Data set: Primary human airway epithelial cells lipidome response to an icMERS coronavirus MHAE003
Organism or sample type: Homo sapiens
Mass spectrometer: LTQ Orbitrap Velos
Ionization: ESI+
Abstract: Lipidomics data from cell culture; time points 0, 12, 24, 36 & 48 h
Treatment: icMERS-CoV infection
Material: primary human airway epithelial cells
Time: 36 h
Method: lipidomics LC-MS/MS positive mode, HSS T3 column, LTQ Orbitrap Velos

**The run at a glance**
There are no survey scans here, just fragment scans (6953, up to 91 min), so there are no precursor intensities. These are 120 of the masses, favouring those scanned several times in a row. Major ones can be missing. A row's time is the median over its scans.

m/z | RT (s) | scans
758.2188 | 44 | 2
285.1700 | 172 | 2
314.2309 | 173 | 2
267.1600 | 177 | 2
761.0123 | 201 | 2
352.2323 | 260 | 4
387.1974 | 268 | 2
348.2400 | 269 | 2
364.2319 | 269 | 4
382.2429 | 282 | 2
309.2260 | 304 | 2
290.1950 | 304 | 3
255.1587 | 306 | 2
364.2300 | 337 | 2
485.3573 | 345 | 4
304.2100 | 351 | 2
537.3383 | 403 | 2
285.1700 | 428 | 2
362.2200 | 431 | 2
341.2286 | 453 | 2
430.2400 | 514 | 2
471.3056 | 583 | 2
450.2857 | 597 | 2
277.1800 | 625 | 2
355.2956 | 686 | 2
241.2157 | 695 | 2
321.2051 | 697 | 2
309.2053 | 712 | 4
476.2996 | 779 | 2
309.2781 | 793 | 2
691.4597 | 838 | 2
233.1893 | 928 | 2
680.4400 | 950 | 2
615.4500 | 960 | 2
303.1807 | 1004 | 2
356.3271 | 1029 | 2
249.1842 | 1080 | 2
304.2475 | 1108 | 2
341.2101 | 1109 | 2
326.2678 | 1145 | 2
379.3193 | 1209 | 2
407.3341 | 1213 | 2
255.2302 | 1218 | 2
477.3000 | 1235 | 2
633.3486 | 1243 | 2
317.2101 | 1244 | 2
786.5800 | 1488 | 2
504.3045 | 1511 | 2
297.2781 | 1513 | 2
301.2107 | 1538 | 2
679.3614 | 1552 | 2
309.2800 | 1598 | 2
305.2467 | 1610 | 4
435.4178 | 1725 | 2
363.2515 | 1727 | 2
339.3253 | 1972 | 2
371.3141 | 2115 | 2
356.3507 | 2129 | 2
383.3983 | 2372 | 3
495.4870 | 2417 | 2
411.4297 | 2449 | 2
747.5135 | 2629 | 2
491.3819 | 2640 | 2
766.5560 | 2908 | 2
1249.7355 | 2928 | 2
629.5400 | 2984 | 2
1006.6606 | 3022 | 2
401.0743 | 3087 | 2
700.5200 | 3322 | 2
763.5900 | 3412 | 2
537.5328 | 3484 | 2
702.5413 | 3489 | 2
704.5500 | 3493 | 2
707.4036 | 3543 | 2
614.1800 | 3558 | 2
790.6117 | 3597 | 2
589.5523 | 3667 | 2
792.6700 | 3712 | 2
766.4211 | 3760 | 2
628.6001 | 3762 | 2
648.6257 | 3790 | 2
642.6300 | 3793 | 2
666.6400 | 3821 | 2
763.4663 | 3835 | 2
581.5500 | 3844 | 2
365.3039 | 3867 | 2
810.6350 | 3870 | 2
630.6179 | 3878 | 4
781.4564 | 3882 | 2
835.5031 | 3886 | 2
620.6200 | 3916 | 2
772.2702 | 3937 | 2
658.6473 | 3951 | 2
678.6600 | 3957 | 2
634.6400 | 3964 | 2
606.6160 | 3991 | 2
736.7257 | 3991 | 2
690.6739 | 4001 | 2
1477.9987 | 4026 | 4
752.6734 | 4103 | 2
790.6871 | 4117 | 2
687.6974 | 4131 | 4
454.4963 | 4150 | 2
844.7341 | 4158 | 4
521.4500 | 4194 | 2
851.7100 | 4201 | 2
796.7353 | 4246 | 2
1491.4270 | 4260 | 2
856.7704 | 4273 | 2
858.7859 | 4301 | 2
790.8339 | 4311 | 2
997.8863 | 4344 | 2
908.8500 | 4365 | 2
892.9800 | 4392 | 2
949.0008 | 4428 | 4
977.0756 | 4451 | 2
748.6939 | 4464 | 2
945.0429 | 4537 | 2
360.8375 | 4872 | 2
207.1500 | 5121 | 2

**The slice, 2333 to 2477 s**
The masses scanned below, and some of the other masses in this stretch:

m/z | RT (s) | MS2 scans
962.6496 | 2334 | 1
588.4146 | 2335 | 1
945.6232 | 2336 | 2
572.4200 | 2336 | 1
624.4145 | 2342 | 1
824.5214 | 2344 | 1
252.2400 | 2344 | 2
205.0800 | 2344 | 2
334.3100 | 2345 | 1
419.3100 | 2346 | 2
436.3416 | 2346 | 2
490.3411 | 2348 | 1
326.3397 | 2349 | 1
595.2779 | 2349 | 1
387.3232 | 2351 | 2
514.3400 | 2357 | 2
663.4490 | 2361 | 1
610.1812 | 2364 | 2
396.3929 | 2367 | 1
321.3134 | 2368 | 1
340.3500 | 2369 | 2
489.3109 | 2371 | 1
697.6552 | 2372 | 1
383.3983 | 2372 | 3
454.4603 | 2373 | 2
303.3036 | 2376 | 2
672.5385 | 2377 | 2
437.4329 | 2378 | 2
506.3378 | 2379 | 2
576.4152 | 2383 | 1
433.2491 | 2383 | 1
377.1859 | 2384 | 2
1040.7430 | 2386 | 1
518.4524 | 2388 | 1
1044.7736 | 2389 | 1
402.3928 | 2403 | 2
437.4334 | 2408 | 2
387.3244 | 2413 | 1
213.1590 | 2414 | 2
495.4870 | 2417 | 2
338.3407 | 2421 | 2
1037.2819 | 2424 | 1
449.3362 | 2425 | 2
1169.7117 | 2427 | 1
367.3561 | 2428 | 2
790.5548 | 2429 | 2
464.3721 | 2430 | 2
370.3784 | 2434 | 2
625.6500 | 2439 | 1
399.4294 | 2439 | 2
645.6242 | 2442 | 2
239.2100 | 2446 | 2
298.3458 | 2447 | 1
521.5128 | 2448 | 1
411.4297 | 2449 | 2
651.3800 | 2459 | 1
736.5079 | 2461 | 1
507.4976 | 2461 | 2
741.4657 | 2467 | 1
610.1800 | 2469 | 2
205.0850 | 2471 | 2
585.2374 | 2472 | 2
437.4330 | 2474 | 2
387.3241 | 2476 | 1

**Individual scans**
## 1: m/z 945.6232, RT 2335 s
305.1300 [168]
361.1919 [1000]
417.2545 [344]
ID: Best ion formula, uncertain: C58H91O6P2+. Class: Benzene and substituted derivatives.
Fragment ions:
  417.2545 C25H38O3P+
  361.1919 C21H30O3P+
  305.1300 C17H22O3P+
Candidates for C29H45O3P [2M+H]+, with the chance of each:
  bis(2,4-ditert-butylphenyl) methyl phosphite, COP(Oc1ccc(C(C)(C)C)cc1C(C)(C)C)Oc1ccc(C(C)(C)C)cc1C(C)(C)C 0.29
  CC(C)(C)c1ccc(OP(C)(=O)Oc2ccc(C(C)(C)C)cc2C(C)(C)C)c(C(C)(C)C)c1 0.11
  something else 0.60

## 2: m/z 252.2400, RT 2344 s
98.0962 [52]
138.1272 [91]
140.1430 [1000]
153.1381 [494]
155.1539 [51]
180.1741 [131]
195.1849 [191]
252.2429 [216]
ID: C15H30N3+; most likely C15H29N3 as [M+H]+. No structure assigned.
Fragment ions:
  252.2429 precursor
  195.1849 C12H23N2+
  180.1741 C12H22N+
  155.1539 C9H19N2+
  153.1381 C9H17N2+
  140.1430 C9H18N+
  138.1272 C9H16N+
  98.0962 C6H12N+

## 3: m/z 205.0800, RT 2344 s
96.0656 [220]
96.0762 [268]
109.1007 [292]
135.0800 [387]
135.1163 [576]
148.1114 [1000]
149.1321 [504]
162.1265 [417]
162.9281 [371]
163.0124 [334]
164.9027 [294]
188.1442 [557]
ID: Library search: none. No formula scored well.

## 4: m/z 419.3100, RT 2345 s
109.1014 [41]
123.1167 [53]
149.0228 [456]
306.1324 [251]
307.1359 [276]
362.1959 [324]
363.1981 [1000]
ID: Best ion formula, uncertain: C18H35N12+. A better scan would help confirm this. Some main peaks are unassigned, so the spectrum may be mixed.

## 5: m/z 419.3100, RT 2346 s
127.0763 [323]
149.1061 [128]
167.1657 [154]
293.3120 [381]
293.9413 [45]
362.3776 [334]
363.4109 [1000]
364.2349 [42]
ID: Best ion formula, uncertain: C18H35N12+. A better scan would help confirm this. Some main peaks are unassigned, so the spectrum may be mixed.

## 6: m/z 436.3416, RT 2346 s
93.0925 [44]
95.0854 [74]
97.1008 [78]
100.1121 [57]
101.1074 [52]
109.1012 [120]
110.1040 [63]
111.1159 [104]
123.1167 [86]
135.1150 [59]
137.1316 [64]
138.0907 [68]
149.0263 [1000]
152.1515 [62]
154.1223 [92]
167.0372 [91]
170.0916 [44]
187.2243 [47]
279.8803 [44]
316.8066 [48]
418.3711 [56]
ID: Best ion formula, uncertain: C26H46NO4+.

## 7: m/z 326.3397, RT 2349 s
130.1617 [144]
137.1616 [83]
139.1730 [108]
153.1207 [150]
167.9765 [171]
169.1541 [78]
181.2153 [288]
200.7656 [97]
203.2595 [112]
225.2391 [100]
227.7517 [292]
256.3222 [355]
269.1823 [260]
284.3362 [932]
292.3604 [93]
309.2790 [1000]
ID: Best ion formula, uncertain: C21H44NO+. A better scan would help confirm this. Some main peaks are unassigned, so the spectrum may be mixed.

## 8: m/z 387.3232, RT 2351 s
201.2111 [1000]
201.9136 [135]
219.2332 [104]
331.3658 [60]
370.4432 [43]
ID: Best ion formula, uncertain: C24H44NaO2+. Another ion of the same compound would help confirm this. Some main peaks are unassigned, so the spectrum may be mixed.

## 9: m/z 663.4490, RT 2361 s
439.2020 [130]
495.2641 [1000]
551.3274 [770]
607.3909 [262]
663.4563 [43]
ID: [M+H]+ of C42H63O4P, probably Tris(2,4-di-tert-butylphenyl)phosphate, CC(C)(C)c1ccc(OP(=O)(Oc2ccc(C(C)(C)C)cc2C(C)(C)C)Oc2ccc(C(C)(C)C)cc2C(C)(C)C)c(C(C)(C)C)c1. Class: Organic phosphoric acids and derivatives.
Fragment ions:
  663.4563 precursor
  607.3909 C38H56O4P+
  551.3274 C34H48O4P+
  495.2641 C30H40O4P+
  439.2020 C26H32O4P+
Candidates for C42H63O4P [M+H]+, with the chance of each:
  Tris(2,4-di-tert-butylphenyl)phosphate, CC(C)(C)c1ccc(OP(=O)(Oc2ccc(C(C)(C)C)cc2C(C)(C)C)Oc2ccc(C(C)(C)C)cc2C(C)(C)C)c(C(C)(C)C)c1 0.80
  tris(3,5-ditert-butylphenyl) phosphate, CC(C)(C)c1cc(OP(=O)(Oc2cc(C(C)(C)C)cc(C(C)(C)C)c2)Oc2cc(C(C)(C)C)cc(C(C)(C)C)c2)cc(C(C)(C)C)c1 0.04
  something else 0.16

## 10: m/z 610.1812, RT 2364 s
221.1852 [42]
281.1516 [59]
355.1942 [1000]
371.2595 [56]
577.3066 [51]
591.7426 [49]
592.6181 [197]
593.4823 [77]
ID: Reads as siloxane background ion. A better scan would help confirm this.

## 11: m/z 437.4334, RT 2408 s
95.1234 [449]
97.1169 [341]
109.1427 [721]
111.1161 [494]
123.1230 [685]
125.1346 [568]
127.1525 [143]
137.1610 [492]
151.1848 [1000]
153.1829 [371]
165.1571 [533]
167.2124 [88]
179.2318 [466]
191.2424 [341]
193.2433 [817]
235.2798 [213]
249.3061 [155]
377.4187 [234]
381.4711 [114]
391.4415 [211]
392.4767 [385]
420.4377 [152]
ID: Ion formula C29H57O2+; adduct and structure open. A better scan would help confirm this. Some main peaks are unassigned, so the spectrum may be mixed.

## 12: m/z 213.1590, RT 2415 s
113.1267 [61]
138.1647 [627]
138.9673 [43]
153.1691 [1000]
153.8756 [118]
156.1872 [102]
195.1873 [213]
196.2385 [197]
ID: Best ion formula, uncertain: C11H21N2O2+. Some main peaks are unassigned, so the spectrum may be mixed.

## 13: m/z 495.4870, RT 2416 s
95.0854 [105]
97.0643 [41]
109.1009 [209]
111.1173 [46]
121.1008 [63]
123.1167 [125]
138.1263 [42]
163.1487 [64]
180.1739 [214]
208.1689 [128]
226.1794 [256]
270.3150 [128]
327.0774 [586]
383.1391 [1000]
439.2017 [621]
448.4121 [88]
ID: Ion formula C31H63N2O2+; adduct and structure open. A better scan would help confirm this. Some main peaks are unassigned, so the spectrum may be mixed.

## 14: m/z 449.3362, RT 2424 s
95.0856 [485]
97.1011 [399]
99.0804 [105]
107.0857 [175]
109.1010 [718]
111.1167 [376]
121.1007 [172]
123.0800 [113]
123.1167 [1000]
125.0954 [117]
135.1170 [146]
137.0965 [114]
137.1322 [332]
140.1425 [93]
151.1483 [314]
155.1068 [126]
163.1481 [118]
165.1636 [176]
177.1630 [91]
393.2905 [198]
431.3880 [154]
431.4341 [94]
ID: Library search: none. Formula candidates: C26H45N2O4+, score 0.57. The first would be C26H44N2O4 as [M+H]+. If C26H45N2O4+: peaks explained: 177.1630 C13H21+, 165.1636 C12H21+, 163.1481 C12H19+, 155.1068 C9H15O2+, 151.1483 C11H19+, 140.1425 C9H18N+, 137.1322 C10H17+, 137.0965 C9H13O+, 135.1170 C10H15+, 125.0954 C8H13O+, 123.1167 C9H15+, 123.0800 C8H11O+, 121.1007 C9H13+, 111.1167 C8H15+, 109.1010 C8H13+, 107.0857 C8H11+, 99.0804 C6H11O+, 97.1011 C7H13+, 95.0856 C7H11+.

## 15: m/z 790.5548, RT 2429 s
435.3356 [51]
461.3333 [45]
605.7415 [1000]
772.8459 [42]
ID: Best ion formula, uncertain: C42H81NO10P+. A better scan would help confirm this. Some main peaks are unassigned, so the spectrum may be mixed.

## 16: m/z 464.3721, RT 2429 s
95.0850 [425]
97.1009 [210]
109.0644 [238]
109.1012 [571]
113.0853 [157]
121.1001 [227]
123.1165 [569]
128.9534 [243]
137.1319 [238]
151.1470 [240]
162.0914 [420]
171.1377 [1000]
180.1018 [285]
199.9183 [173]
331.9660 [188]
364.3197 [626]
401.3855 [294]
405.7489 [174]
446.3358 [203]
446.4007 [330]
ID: Best ion formula, uncertain: C28H50NO4+.
Fragment ions:
  364.3197 C23H42NO2+
  180.1018 C10H14NO2+
  171.1377 C10H19O2+
  162.0914 C10H12NO+
  151.1470 C11H19+
  137.1319 C10H17+
  123.1165 C9H15+
  121.1001 C9H13+
  109.1012 C8H13+
  109.0644 C7H9O+
  97.1009 C7H13+
  95.0850 C7H11+

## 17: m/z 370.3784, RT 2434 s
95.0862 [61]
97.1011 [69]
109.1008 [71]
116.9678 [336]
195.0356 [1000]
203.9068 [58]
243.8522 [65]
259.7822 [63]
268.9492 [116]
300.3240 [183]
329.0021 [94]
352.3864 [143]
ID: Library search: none. No formula scored well. Low-mass fragments fit 109.1008 C8H13+, 97.1011 C7H13+.

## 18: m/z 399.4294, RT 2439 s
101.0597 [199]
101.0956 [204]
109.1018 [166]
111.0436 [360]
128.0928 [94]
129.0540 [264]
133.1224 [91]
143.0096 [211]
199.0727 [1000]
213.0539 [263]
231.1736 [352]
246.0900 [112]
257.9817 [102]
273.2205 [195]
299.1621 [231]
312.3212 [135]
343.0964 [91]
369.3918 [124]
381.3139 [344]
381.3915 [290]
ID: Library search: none. No formula scored well. Low-mass fragments fit 133.1224 C7H17O2+, 111.0436 C6H7O2+, 101.0597 C5H9O2+.

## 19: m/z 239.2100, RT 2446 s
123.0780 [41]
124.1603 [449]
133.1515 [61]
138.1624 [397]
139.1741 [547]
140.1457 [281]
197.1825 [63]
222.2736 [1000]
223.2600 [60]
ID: Ion formula C14H27N2O+; adduct and structure open. A better scan would help confirm this. Some main peaks are unassigned, so the spectrum may be mixed.

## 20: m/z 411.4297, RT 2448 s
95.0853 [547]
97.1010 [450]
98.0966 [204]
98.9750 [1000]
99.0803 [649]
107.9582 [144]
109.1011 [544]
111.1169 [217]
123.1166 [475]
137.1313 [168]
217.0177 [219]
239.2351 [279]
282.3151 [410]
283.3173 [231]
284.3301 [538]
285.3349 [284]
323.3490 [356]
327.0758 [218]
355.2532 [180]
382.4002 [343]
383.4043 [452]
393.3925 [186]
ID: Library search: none. No formula scored well. Low-mass fragments fit 123.1166 C9H15+, 111.1169 C8H15+, 109.1011 C8H13+, 99.0803 C6H11O+, 98.0966 C6H12N+, 97.1010 C7H13+, 95.0853 C7H11+.

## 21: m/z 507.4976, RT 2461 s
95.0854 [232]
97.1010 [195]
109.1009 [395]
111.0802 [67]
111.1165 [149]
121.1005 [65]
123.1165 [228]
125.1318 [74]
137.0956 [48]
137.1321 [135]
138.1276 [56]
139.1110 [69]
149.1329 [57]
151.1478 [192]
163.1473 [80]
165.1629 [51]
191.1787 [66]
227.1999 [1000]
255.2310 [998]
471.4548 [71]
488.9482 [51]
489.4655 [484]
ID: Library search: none. No formula scored well. Low-mass fragments fit 165.1629 C12H21+, 163.1473 C12H19+, 151.1478 C11H19+, 138.1276 C9H16N+, 137.1321 C10H17+, 125.1318 C9H17+, 123.1165 C9H15+, 121.1005 C9H13+, 111.1165 C8H15+, 111.0802 C7H11O+, 109.1009 C8H13+, 97.1010 C7H13+, 95.0854 C7H11+.

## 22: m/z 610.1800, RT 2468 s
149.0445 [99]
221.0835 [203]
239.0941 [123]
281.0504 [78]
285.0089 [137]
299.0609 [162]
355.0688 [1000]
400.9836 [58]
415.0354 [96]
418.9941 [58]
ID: Reads as siloxane background ion.

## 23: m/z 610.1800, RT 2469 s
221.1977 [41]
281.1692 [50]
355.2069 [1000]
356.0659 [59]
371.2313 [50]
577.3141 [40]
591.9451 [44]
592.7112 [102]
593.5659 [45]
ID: Reads as siloxane background ion. A better scan would help confirm this.

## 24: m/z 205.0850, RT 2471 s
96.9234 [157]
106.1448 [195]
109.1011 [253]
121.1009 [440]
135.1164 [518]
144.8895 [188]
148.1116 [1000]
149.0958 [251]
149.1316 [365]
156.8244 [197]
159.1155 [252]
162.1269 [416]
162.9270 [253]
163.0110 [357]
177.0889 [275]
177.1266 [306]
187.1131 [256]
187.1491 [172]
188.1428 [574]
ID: Best ion formula, uncertain: C12H13O3+. This spectrum alone may not be enough to confirm it.

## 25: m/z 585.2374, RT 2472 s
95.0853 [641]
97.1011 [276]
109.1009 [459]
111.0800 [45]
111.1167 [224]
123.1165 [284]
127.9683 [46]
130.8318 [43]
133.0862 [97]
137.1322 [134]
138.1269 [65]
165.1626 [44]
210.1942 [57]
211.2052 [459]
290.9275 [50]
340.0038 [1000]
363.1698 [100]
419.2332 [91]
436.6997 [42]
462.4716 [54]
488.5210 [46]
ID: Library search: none. No formula scored well. Low-mass fragments fit 138.1269 C9H16N+, 137.1322 C10H17+, 133.0862 C6H13O3+, 123.1165 C9H15+, 111.1167 C8H15+, 109.1009 C8H13+, 97.1011 C7H13+, 95.0853 C7H11+.

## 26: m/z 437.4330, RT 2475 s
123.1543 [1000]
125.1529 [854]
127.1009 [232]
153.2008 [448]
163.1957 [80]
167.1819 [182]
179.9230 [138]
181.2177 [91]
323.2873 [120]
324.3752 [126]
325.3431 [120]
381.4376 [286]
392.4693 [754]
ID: Ion formula C29H57O2+; adduct and structure open. A better scan would help confirm this. Some main peaks are unassigned, so the spectrum may be mixed.

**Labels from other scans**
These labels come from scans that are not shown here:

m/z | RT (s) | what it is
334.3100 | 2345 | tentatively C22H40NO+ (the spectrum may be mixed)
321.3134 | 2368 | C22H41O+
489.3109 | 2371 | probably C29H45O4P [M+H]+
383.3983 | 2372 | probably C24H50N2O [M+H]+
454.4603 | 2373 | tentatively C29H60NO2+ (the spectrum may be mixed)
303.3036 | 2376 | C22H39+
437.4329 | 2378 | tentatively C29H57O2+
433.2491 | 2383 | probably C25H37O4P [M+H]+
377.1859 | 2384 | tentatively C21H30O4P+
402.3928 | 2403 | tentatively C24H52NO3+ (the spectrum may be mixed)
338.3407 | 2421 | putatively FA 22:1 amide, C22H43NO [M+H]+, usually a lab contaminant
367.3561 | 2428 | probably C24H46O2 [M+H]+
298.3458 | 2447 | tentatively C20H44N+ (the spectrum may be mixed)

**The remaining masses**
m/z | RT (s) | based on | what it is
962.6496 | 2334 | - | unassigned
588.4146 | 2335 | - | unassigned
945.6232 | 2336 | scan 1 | tentatively C58H91O6P2+
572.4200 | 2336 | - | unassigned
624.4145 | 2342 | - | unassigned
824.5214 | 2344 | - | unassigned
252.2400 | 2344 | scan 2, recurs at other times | probably C15H29N3 [M+H]+ (perhaps background, or a peak's tail)
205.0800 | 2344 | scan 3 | unassigned
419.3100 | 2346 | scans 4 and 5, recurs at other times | tentatively C18H35N12+ (the spectrum may be mixed) (perhaps background, or a peak's tail)
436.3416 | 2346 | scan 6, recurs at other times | tentatively C26H46NO4+ (perhaps background, or a peak's tail)
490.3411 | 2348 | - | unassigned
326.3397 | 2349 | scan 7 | tentatively C21H44NO+ (the spectrum may be mixed)
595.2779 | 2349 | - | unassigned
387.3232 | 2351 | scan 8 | tentatively C24H44NaO2+ (the spectrum may be mixed)
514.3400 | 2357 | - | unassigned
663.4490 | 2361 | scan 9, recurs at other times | likely Tris(2,4-di-tert-butylphenyl)phosphate, C42H63O4P [M+H]+, usually a lab contaminant (perhaps background, or a peak's tail)
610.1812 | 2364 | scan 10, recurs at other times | probably a siloxane background ion (perhaps background, or a peak's tail)
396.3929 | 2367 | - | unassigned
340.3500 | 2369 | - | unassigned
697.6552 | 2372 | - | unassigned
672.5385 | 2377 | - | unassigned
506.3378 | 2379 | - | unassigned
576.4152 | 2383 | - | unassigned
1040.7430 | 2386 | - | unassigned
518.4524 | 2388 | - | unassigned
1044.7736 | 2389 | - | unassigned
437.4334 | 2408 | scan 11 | probably C29H57O2+ (the spectrum may be mixed)
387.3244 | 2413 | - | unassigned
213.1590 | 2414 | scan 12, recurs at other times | tentatively C11H21N2O2+ (the spectrum may be mixed) (perhaps background, or a peak's tail)
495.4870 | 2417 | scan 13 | probably C31H63N2O2+ (the spectrum may be mixed)
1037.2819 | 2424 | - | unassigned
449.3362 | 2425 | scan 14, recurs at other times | unassigned (perhaps background, or a peak's tail)
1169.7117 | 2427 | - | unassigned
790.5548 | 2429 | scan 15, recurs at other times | tentatively C42H81NO10P+ (the spectrum may be mixed) (perhaps background, or a peak's tail)
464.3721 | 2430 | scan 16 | tentatively C28H50NO4+
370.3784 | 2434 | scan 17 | unassigned
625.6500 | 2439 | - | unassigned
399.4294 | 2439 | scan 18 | unassigned
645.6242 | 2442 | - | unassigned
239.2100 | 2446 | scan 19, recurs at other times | probably C14H27N2O+ (the spectrum may be mixed) (perhaps background, or a peak's tail)
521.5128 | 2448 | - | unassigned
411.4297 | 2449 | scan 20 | unassigned
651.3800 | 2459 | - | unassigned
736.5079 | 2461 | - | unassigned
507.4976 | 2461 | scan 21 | unassigned
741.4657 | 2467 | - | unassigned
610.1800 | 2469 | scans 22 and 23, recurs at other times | probably a siloxane background ion (perhaps background, or a peak's tail)
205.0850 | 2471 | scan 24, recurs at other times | tentatively C12H13O3+ (perhaps background, or a peak's tail)
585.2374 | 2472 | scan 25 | unassigned
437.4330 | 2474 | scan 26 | probably C29H57O2+ (the spectrum may be mixed)
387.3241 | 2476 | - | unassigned